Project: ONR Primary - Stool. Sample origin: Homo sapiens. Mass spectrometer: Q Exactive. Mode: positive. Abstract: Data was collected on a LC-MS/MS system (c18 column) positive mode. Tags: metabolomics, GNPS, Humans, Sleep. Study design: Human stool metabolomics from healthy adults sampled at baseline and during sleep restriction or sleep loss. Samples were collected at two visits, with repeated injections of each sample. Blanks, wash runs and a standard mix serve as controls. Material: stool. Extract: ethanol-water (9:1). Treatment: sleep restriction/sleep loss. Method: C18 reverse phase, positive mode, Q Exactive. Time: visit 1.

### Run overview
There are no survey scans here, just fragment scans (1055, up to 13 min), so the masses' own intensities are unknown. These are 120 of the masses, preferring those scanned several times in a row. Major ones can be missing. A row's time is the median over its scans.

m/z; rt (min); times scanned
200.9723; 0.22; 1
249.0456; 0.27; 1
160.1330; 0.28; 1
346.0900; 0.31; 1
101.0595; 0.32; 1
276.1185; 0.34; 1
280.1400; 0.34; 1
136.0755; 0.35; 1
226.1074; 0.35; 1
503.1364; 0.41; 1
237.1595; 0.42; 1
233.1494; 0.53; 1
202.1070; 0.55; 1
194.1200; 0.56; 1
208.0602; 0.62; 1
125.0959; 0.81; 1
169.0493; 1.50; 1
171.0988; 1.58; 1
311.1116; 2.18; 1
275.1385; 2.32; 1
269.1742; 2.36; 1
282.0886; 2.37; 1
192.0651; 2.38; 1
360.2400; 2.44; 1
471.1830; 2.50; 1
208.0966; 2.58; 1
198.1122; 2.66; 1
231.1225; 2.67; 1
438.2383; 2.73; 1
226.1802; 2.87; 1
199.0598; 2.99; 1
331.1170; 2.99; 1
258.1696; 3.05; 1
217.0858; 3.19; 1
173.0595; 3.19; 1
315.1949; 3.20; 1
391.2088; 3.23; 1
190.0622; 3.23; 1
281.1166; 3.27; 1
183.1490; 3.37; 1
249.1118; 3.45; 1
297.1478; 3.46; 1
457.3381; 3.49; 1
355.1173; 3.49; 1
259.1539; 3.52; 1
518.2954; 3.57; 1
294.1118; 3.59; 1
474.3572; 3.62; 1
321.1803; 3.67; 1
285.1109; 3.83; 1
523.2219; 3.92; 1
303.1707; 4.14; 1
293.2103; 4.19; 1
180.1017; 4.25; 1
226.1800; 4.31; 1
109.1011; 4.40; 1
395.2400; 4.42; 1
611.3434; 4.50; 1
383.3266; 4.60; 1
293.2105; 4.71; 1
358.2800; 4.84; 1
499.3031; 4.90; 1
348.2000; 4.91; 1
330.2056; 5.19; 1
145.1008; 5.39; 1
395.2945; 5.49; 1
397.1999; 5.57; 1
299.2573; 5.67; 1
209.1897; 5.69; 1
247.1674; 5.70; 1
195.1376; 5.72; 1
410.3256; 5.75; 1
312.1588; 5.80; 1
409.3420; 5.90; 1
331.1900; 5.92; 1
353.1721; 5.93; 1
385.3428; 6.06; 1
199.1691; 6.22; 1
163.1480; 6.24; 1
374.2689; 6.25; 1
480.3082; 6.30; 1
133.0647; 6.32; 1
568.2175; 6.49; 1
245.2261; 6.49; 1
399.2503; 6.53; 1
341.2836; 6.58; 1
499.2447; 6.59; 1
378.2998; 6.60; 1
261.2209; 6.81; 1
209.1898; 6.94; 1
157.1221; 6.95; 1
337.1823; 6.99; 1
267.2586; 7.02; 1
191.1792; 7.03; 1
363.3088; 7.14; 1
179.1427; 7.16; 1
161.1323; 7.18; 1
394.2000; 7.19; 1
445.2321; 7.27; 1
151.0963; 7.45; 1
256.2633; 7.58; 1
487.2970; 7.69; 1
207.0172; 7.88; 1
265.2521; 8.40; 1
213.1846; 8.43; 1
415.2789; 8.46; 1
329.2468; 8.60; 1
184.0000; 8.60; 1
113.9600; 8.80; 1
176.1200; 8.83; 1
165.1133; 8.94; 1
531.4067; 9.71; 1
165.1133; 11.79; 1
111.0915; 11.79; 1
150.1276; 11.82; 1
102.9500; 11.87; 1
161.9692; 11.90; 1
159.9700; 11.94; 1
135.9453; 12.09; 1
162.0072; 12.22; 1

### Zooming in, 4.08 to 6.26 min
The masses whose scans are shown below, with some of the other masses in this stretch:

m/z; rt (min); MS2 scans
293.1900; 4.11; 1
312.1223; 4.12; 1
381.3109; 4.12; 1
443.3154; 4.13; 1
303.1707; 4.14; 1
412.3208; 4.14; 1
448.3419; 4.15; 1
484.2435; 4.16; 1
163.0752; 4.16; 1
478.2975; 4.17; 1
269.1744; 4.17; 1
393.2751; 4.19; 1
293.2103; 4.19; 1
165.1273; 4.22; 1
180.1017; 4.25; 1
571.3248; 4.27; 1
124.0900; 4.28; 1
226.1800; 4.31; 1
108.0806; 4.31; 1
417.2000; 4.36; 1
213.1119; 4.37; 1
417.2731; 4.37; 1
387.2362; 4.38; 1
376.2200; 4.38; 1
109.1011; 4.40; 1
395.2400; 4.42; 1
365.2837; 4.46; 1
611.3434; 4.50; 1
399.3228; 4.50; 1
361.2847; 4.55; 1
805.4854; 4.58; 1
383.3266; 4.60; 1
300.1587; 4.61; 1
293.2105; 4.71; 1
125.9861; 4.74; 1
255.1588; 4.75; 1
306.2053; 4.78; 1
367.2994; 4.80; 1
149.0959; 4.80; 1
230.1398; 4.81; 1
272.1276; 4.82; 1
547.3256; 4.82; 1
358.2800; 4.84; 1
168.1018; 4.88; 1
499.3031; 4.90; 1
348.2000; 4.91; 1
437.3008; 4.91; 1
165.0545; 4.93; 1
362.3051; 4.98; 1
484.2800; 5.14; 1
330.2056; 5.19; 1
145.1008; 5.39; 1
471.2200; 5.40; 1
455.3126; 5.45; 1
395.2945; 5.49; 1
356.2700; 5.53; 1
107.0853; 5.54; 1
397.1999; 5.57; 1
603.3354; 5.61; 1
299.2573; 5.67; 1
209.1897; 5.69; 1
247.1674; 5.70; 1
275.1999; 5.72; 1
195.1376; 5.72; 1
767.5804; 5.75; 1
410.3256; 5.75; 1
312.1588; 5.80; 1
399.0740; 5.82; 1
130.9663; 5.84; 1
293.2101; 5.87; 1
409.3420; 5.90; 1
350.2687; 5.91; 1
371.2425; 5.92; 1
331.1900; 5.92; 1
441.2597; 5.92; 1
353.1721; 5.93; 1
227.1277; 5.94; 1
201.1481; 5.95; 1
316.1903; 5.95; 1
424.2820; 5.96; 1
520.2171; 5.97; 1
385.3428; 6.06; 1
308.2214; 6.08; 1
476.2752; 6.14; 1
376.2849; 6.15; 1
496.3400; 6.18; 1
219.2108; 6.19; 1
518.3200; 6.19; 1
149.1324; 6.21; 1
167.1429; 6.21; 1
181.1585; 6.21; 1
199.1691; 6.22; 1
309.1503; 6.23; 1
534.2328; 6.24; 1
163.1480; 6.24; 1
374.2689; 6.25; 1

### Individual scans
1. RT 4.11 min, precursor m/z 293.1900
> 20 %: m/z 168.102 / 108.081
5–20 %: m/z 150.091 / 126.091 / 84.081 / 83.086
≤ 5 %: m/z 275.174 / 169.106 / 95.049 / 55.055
By mass alone: 84.081 C5H10N+, 83.086 C6H11+. Often a marker: 84.081 (lysine or pipecolate immonium); isomers are possible.

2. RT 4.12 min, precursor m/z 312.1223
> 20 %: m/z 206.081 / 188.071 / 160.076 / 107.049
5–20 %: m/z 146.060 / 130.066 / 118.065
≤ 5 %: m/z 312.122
The ion is C18H18NO4+. Class: Indoles and derivatives.
Annotated peaks: 312.122 precursor; 206.081 C11H12NO3+; 188.071 C11H10NO2+; 160.076 C10H10NO+; 146.060 C9H8NO+; 130.066 C9H8N+; 118.065 C8H8N+; 107.049 C7H7O+

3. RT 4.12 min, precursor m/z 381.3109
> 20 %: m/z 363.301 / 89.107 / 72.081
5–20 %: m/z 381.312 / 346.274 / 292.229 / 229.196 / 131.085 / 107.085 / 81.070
C22H41N2O3+; most likely C22H40N2O3 as [M+H]+. No structure assigned.
Candidates for C22H40N2O3 [M+H]+, with the chance of each: 11% CCCCCC(O)C=CC1CCC(=O)C1CCCCC(=O)NCCCCN (in silico); 89% other
Annotated peaks: 381.312 precursor; 363.301 C22H39N2O2+ loss of H2O; 346.274 C22H36NO2+ loss of H2O + NH3; 131.085 C10H11+; 107.085 C8H11+; 89.107 C4H13N2+; 81.070 C6H9+; 72.081 C4H10N+

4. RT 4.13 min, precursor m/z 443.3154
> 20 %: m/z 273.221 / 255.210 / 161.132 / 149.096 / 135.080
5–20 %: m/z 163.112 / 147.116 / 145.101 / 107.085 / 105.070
The ion is C28H43O4+.
Annotated peaks: 273.221 C19H29O+; 255.210 C19H27+; 163.112 C11H15O+; 161.132 C12H17+; 149.096 C10H13O+; 147.116 C11H15+; 145.101 C11H13+; 135.080 C9H11O+; 107.085 C8H11+; 105.070 C8H9+

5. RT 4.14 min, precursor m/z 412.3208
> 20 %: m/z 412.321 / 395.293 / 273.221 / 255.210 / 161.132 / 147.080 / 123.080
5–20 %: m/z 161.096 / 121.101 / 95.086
Best ion formula, uncertain: C27H42NO2+. Class: Steroids and steroid derivatives.
Annotated peaks: 412.321 precursor; 395.293 C27H39O2+ loss of NH3; 273.221 C19H29O+; 255.210 C19H27+; 161.132 C12H17+; 161.096 C11H13O+; 147.080 C10H11O+; 123.080 C8H11O+; 121.101 C9H13+; 95.086 C7H11+

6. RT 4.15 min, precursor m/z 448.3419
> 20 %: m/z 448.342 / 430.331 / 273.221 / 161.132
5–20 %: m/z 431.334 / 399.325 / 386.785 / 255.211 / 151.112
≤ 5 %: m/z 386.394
The ion is C27H46NO4+. Class: Steroids and steroid derivatives.
Annotated peaks: 448.342 precursor; 430.331 C27H44NO3+ loss of H2O; 273.221 C19H29O+; 255.211 C19H27+; 161.132 C12H17+; 151.112 C10H15O+

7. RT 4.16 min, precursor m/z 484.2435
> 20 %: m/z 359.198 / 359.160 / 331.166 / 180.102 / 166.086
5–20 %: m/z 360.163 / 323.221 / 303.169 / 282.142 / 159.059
C26H34N3O6+; most likely C26H33N3O6 as [M+H]+. No structure assigned. Class: Tetrapyrroles and derivatives.
Annotated peaks: 359.198 C23H25N3O+•; 359.160 C19H23N2O5+; 180.102 C10H14NO2+; 166.086 C9H12NO2+

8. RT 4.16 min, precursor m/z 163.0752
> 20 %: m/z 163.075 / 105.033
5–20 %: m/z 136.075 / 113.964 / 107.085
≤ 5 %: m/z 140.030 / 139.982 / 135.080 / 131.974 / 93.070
The ion is C10H11O2+.
Candidates, with the chance of each: 5% 3-hydroxypropyl benzoate, O=C(OCCCO)c1ccccc1 as [M+H-H2O]+; 5% Benzoylacetone, CC(=O)CC(=O)c1ccccc1 as [M+H]+; 4% Allyl benzoate, C=CCOC(=O)c1ccccc1 as [M+H]+; 86% other
Annotated peaks: 163.075 precursor; 107.085 C8H11+ loss of C2O2; 105.033 C7H5O+ loss of C3H6O

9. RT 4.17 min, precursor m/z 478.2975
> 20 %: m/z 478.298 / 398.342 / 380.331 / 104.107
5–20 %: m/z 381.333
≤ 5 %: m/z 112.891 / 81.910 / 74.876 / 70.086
Best ion formula, uncertain: C27H44NO4S+.
Annotated peaks: 478.298 precursor; 398.342 C27H44NO+ loss of SO3; 380.331 C27H42N+ loss of H2O4S; 104.107 C5H14NO+

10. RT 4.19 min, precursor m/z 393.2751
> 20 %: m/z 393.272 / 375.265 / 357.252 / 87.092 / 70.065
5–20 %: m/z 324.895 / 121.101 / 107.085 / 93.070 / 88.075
C22H37N2O4+; most likely C22H36N2O4 as [M+H]+. No structure assigned.
Annotated peaks: 393.272 precursor; 375.265 C22H35N2O3+ loss of H2O; 357.252 C22H33N2O2+ loss of 2 H2O; 121.101 C9H13+; 107.085 C8H11+; 93.070 C7H9+; 88.075 C4H10NO+; 87.092 C4H11N2+; 70.065 C4H8N+

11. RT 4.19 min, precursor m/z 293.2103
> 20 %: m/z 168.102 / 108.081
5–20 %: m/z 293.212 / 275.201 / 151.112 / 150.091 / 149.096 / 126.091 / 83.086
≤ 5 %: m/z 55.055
The ion is C18H29O3+. Some main peaks are unassigned, so the spectrum may be mixed.

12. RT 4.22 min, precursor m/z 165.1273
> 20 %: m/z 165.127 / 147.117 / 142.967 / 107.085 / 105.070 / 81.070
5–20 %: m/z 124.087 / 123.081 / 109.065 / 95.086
C11H17O+; most likely C11H16O as [M+H]+. No structure assigned. Class: Organooxygen compounds.
Candidates for C11H16O [M+H]+, with the chance of each: 10% bicyclo[5.3.1]undec-7-en-2-one, O=C1CCCCC2=CCCC1C2; 90% other
Annotated peaks: 165.127 precursor; 147.117 C11H15+ loss of H2O; 123.081 C8H11O+ loss of C3H6; 109.065 C7H9O+ loss of C4H8; 107.085 C8H11+ loss of C3H6O; 105.070 C8H9+ loss of C3H8O; 95.086 C7H11+ loss of C4H6O; 81.070 C6H9+ loss of C5H8O

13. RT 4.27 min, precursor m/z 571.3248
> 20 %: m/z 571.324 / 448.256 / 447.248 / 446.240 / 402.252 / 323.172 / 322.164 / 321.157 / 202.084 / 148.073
Best ion formula, uncertain: C32H44N4NaO4+.
Annotated peaks: 571.324 precursor; 448.256 C25H35N3NaO3+; 446.240 C25H33N3NaO3+; 402.252 C24H33N3NaO+; 321.157 C18H22N2NaO2+; 202.084 C10H13NNaO2+; 148.073 C7H11NNaO+

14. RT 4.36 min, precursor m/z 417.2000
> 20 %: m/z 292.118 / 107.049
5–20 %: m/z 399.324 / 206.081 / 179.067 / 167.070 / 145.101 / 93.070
By mass alone: 145.101 C11H13+, 107.049 C7H7O+, 93.070 C7H9+.

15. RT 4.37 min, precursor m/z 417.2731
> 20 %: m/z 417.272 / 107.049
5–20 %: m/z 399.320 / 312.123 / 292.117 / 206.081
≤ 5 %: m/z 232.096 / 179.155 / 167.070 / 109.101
Best ion formula, uncertain: C22H38N2NaO4+. Another ion of the same compound would help confirm this.
Annotated peaks: 417.272 precursor; 206.081 C11H12NO3+; 107.049 C7H7O+

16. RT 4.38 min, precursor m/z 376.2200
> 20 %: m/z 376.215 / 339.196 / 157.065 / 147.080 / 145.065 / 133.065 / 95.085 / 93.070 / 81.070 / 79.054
By mass alone: 95.085 C7H11+, 93.070 C7H9+, 81.070 C6H9+, 79.054 C6H7+.

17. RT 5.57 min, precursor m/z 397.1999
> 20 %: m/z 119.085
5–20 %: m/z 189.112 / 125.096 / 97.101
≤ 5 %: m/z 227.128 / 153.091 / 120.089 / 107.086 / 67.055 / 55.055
Formula candidates: C24H29O5+, score 0.85; C16H33N2O7S+, score 0.14. If C24H29O5+: fragment formulas: 227.128 C12H19O4+, 189.112 C9H17O4+, 125.096 C8H13O+, 119.085 C9H11+, 107.086 C8H11+, 97.101 C7H13+, 67.055 C5H7+, 55.055 C4H7+.

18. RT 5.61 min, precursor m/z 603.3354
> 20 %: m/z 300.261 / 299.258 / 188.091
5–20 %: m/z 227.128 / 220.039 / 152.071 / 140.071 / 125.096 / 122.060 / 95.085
The ion is C30H51O12+. This scan alone may not settle the call. Some main peaks are unassigned, so the spectrum may be mixed.

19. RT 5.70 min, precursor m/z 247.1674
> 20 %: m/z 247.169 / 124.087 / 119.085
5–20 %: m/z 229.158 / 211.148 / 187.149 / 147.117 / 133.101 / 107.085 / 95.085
The ion at 124.087 would be the monomer if this is a proton-bound dimer. By mass alone: 147.117 C11H15+, 133.101 C10H13+, 124.087 C6H10N3+, 119.085 C9H11+, 107.085 C8H11+, 95.085 C7H11+.

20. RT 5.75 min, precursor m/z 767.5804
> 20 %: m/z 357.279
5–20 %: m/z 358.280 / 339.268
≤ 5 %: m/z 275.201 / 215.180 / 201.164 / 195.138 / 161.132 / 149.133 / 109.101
[M+H]+ of C48H78O7; a weak lead is CC(CCC(=O)OC1CCC2(C)C(CCC3C2CC(O)C2(C)C(C(C)CCC(=O)O)CCC32)C1)C1CCC2C3CCC4CC(O)CCC4(C)C3CC(O)C12C or something close to it. Class: Steroids and steroid derivatives.
Annotated peaks: 357.279 C24H37O2+; 339.268 C24H35O+; 275.201 C18H27O2+; 215.180 C16H23+; 195.138 C12H19O2+; 161.132 C12H17+; 109.101 C8H13+

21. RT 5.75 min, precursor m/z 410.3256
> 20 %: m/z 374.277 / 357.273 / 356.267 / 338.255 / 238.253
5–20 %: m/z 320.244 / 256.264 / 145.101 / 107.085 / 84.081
The ion is C24H44NO4+. Some main peaks are unassigned, so the spectrum may be mixed.

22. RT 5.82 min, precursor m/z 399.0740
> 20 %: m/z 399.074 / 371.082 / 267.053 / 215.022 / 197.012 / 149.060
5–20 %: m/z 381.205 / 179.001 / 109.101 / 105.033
By mass alone: 109.101 C8H13+.

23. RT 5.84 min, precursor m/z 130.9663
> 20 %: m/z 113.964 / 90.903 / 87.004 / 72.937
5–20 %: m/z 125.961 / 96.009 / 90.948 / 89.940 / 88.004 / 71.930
Likely inorganic or metal-containing ion.

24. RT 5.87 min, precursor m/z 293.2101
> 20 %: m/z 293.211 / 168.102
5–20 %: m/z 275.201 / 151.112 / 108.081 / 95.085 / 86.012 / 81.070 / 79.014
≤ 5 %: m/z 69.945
Best ion formula, uncertain: C18H29O3+. This scan alone may not settle the call.

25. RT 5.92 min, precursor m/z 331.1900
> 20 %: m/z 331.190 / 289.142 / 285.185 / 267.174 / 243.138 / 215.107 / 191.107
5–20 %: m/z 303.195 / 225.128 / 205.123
[M+H]+, C20H26O4, CC(C)c1cc2c(c(O)c1O)C13CCCC(C)(C)C1CC2OC3=O, carnosol [level 2]. Compound class: Lipids and lipid-like molecules > Prenol lipids.
Annotated peaks: 331.190 precursor; 303.195 C19H27O3+ loss of CO; 289.142 C17H21O4+ loss of C3H6; 285.185 C19H25O2+ loss of CH2O2; 267.174 C19H23O+ loss of CH2O2 + H2O; 243.138 C16H19O2+ loss of C4H8O2; 225.128 C16H17O+; 215.107 C14H15O2+; 205.123 C13H17O2+; 191.107 C12H15O2+

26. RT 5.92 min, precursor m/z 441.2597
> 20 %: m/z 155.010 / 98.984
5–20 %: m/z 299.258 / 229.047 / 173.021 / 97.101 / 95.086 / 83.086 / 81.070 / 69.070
A weak lead: LPG O-14:1, C20H41O8P, [M+H]+.
Annotated peaks: 299.258 C18H35O3+; 229.047 C6H14O7P+; 173.021 C3H10O6P+; 155.010 C3H8O5P+; 98.984 H4O4P+; 97.101 C7H13+; 95.086 C7H11+; 83.086 C6H11+; 81.070 C6H9+; 69.070 C5H9+

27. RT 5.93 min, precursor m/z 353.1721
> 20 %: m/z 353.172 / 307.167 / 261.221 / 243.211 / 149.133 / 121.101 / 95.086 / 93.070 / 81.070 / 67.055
Comes out with scan 25, and together they fit one molecule, C20H26O4, as [M+H]+ there and [M+Na]+ here. That would make the ion C20H26NaO4+.
Candidates for C20H26O4 [M+Na]+, with the chance of each: 20% Carnosol, CC(C)c1cc2c(c(O)c1O)C13CCCC(C)(C)C1CC2OC3=O; 80% other
Annotated peaks: 353.172 precursor; 307.167 C19H24NaO2+ loss of CH2O2; 149.133 C11H17+; 121.101 C9H13+; 95.086 C7H11+; 93.070 C7H9+; 81.070 C6H9+; 67.055 C5H7+

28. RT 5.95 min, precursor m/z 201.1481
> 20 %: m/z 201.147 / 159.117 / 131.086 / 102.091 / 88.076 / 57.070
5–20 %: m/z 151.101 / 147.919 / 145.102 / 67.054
The ion is C11H21O3+. This scan alone may not settle the call.

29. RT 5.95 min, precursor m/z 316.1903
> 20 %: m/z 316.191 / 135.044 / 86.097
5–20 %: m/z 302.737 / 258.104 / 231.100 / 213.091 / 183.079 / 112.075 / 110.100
Likely piperettine, O=C(CCCCC=Cc1ccc2c(c1)OCO2)N1CCCCC1 (C19H25NO3, [M+H]+). Class: Benzodioxoles.
Candidates for C19H25NO3 [M+H]+, with the chance of each: 77% piperettine, O=C(CCCCC=Cc1ccc2c(c1)OCO2)N1CCCCC1; 23% other
Annotated peaks: 316.191 precursor; 213.091 C14H13O2+; 135.044 C8H7O2+; 112.075 C6H10NO+ (piece *C(=O)N1CCCCC1); 86.097 C5H12N+ (piece *N1CCCCC1)

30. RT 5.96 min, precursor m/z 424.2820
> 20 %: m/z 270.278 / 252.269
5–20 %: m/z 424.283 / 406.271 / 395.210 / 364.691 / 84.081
C20H43NO6P+; most likely C20H42NO6P as [M+H]+. No structure assigned. Class: Glycerophospholipids.
Annotated peaks: 424.283 precursor; 406.271 C20H41NO5P+ loss of H2O; 270.278 C17H36NO+; 252.269 C17H34N+; 84.081 C5H10N+

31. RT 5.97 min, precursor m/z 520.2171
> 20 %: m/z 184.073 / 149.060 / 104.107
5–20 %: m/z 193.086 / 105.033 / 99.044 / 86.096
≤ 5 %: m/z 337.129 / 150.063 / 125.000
Formula candidates: C26H34NO10+, score 0.87. If C26H34NO10+: assigned ions: 193.086 C11H13O3+, 149.060 C9H9O2+, 105.033 C7H5O+, 99.044 C5H7O2+.

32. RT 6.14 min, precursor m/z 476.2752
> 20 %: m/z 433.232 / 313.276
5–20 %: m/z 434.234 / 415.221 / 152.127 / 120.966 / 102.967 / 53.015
A weak lead: LPE 16:0, C21H44NO7P, [M+Na]+. This scan alone may not settle the call.
Annotated peaks: 433.232 C19H39NaO7P+ loss of C2H5N; 415.221 C19H37NaO6P+ loss of C2H7NO

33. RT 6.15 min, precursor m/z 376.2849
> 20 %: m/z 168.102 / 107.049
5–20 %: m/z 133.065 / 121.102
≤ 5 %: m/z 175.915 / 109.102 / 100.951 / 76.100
C23H38NO3+; most likely C23H37NO3 as [M+H]+. No structure assigned. Class: Benzene and substituted derivatives.
Candidates for C23H37NO3 [M+H]+, with the chance of each: 15% CCCCC=CCCCCCCCC(=O)NC(CO)Cc1ccc(O)cc1 (in silico); 85% other
Annotated peaks: 168.102 C9H14NO2+; 133.065 C9H9O+; 121.102 C9H13+; 109.102 C8H13+; 107.049 C7H7O+

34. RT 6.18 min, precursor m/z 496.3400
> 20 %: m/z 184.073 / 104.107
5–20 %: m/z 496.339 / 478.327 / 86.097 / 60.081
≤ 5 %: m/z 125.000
Level 3: LPC 16:0 | C24H50NO7P | [M+H]+. The spectrum gives chain length, not branching or attachment site.
Annotated peaks: 496.339 precursor; 184.073 C5H15NO4P+; 104.107 C5H14NO+; 86.097 C5H12N+; 60.081 C3H10N+

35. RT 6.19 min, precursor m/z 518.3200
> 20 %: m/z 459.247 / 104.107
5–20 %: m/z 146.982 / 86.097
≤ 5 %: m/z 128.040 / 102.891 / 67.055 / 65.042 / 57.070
Elutes with scan 34, and together they fit one molecule, C24H50NO7P, as [M+H]+ there and [M+Na]+ here. Likely the lipid LPC 16:0 (C24H50NO7P, [M+Na]+).
Annotated peaks: 459.247 C21H41NaO7P+ loss of C3H9N; 146.982 C2H5NaO4P+; 104.107 C5H14NO+; 86.097 C5H12N+

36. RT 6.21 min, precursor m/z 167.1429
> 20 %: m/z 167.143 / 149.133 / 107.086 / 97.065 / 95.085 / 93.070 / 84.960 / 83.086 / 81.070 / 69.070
The ion is C11H19O+.
Annotated peaks: 167.143 precursor; 149.133 C11H17+ loss of H2O; 107.086 C8H11+ loss of C3H8O; 97.065 C6H9O+ loss of C5H10; 95.085 C7H11+ loss of C4H8O; 93.070 C7H9+ loss of C4H10O; 83.086 C6H11+ loss of C5H8O; 81.070 C6H9+ loss of C5H10O; 69.070 C5H9+ loss of C6H10O

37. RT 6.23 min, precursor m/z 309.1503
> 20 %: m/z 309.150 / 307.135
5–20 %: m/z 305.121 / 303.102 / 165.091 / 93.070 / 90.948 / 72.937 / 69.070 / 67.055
By mass alone: 165.091 C10H13O2+, 93.070 C7H9+, 69.070 C5H9+, 67.055 C5H7+.

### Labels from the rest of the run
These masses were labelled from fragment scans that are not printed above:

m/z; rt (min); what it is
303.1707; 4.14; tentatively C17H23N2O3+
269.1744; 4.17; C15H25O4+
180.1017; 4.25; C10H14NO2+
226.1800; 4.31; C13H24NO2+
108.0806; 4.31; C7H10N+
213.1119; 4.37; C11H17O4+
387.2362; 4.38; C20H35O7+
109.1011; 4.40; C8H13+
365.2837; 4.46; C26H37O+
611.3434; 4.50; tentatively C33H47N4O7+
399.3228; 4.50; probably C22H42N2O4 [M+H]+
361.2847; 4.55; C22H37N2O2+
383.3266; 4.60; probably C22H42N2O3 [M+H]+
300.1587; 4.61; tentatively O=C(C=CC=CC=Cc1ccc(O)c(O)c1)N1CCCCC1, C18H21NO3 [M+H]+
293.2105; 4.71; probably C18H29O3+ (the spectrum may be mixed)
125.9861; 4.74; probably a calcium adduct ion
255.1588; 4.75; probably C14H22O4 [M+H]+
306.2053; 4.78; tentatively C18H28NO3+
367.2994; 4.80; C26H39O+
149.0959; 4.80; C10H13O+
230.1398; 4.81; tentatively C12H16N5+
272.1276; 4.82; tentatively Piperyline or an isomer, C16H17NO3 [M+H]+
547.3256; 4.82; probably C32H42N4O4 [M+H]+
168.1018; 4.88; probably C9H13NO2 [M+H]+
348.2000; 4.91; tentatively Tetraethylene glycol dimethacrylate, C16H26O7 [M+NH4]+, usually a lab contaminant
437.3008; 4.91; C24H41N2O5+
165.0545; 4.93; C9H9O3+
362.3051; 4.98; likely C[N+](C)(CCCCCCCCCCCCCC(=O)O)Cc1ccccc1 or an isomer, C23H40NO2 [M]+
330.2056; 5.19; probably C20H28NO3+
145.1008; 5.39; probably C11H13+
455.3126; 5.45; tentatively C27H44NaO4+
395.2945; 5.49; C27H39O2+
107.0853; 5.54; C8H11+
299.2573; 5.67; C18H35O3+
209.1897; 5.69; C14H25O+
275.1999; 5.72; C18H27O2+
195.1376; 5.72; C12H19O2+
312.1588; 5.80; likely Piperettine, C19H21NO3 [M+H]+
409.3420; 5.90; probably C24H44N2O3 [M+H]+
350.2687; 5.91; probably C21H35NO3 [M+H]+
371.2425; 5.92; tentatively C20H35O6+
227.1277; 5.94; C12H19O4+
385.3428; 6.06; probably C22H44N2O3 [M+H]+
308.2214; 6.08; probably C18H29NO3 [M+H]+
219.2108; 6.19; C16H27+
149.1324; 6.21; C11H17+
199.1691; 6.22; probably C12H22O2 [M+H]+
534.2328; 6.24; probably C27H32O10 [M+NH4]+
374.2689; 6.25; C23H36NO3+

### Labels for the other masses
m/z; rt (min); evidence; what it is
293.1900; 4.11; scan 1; unknown
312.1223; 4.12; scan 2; C18H18NO4+
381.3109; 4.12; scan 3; probably C22H40N2O3 [M+H]+
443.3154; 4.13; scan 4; C28H43O4+
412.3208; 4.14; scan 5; tentatively C27H42NO2+
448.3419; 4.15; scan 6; C27H46NO4+
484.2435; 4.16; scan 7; probably C26H33N3O6 [M+H]+
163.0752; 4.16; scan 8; C10H11O2+
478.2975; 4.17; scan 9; tentatively C27H44NO4S+
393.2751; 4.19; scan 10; probably C22H36N2O4 [M+H]+
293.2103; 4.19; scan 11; probably C18H29O3+ (the spectrum may be mixed)
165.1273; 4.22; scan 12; probably C11H16O [M+H]+
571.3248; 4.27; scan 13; tentatively C32H44N4NaO4+
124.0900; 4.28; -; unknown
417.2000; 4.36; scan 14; unknown
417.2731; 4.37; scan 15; tentatively C22H38N2NaO4+
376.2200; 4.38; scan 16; unknown
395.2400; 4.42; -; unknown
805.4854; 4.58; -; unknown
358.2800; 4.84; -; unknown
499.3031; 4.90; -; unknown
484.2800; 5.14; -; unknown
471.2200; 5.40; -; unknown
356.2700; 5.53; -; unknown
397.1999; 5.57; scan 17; unknown
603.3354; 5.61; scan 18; probably C30H51O12+ (the spectrum may be mixed)
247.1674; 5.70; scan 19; unknown
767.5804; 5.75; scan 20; tentatively CC(CCC(=O)OC1CCC2(C)C(CCC3C2CC(O)C2(C)C(C(C)CCC(=O)O)CCC32)C1)C1CCC2C3CCC4CC(O)CCC4(C)C3CC(O)C12C or an isomer, C48H78O7 [M+H]+
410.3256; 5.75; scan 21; probably C24H44NO4+ (the spectrum may be mixed)
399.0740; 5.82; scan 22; unknown
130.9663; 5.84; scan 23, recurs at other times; probably an inorganic or metal-containing ion (perhaps background, or a peak's tail)
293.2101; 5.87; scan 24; tentatively C18H29O3+
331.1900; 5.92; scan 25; putatively carnosol, C20H26O4 [M+H]+
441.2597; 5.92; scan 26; tentatively LPG O-14:1, C20H41O8P [M+H]+
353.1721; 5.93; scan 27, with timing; probably [M+Na]+ of the molecule that gives 331.1900 (putatively carnosol)
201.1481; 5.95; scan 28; probably C11H21O3+
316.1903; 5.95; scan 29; likely piperettine, C19H25NO3 [M+H]+
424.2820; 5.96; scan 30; probably C20H42NO6P [M+H]+
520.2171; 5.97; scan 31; unknown
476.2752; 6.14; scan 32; tentatively LPE 16:0, C21H44NO7P [M+Na]+
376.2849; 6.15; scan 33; probably C23H37NO3 [M+H]+
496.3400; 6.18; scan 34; LPC 16:0, C24H50NO7P [M+H]+
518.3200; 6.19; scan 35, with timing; probably [M+Na]+ of the molecule that gives 496.3400 (LPC 16:0)
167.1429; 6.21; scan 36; C11H19O+
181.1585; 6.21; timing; probably [M+H-H2O]+ of the molecule that gives 199.1691 (C12H22O2)
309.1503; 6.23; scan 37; unknown
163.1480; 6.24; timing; probably [M+H-2H2O]+ of the molecule that gives 199.1691 (C12H22O2)

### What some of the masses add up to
- At 5.92 min, 2 masses probably come from one molecule, putatively carnosol (C20H26O4): 331.1900 [M+H]+ and 353.1721 [M+Na]+.
- At 6.18 min, 2 masses probably come from one molecule, LPC 16:0 (C24H50NO7P): 496.3400 [M+H]+ and 518.3200 [M+Na]+.
- At 6.22 min, 3 masses probably come from one molecule, C12H22O2: 199.1691 [M+H]+, 181.1585 [M+H-H2O]+ and 163.1480 [M+H-2H2O]+.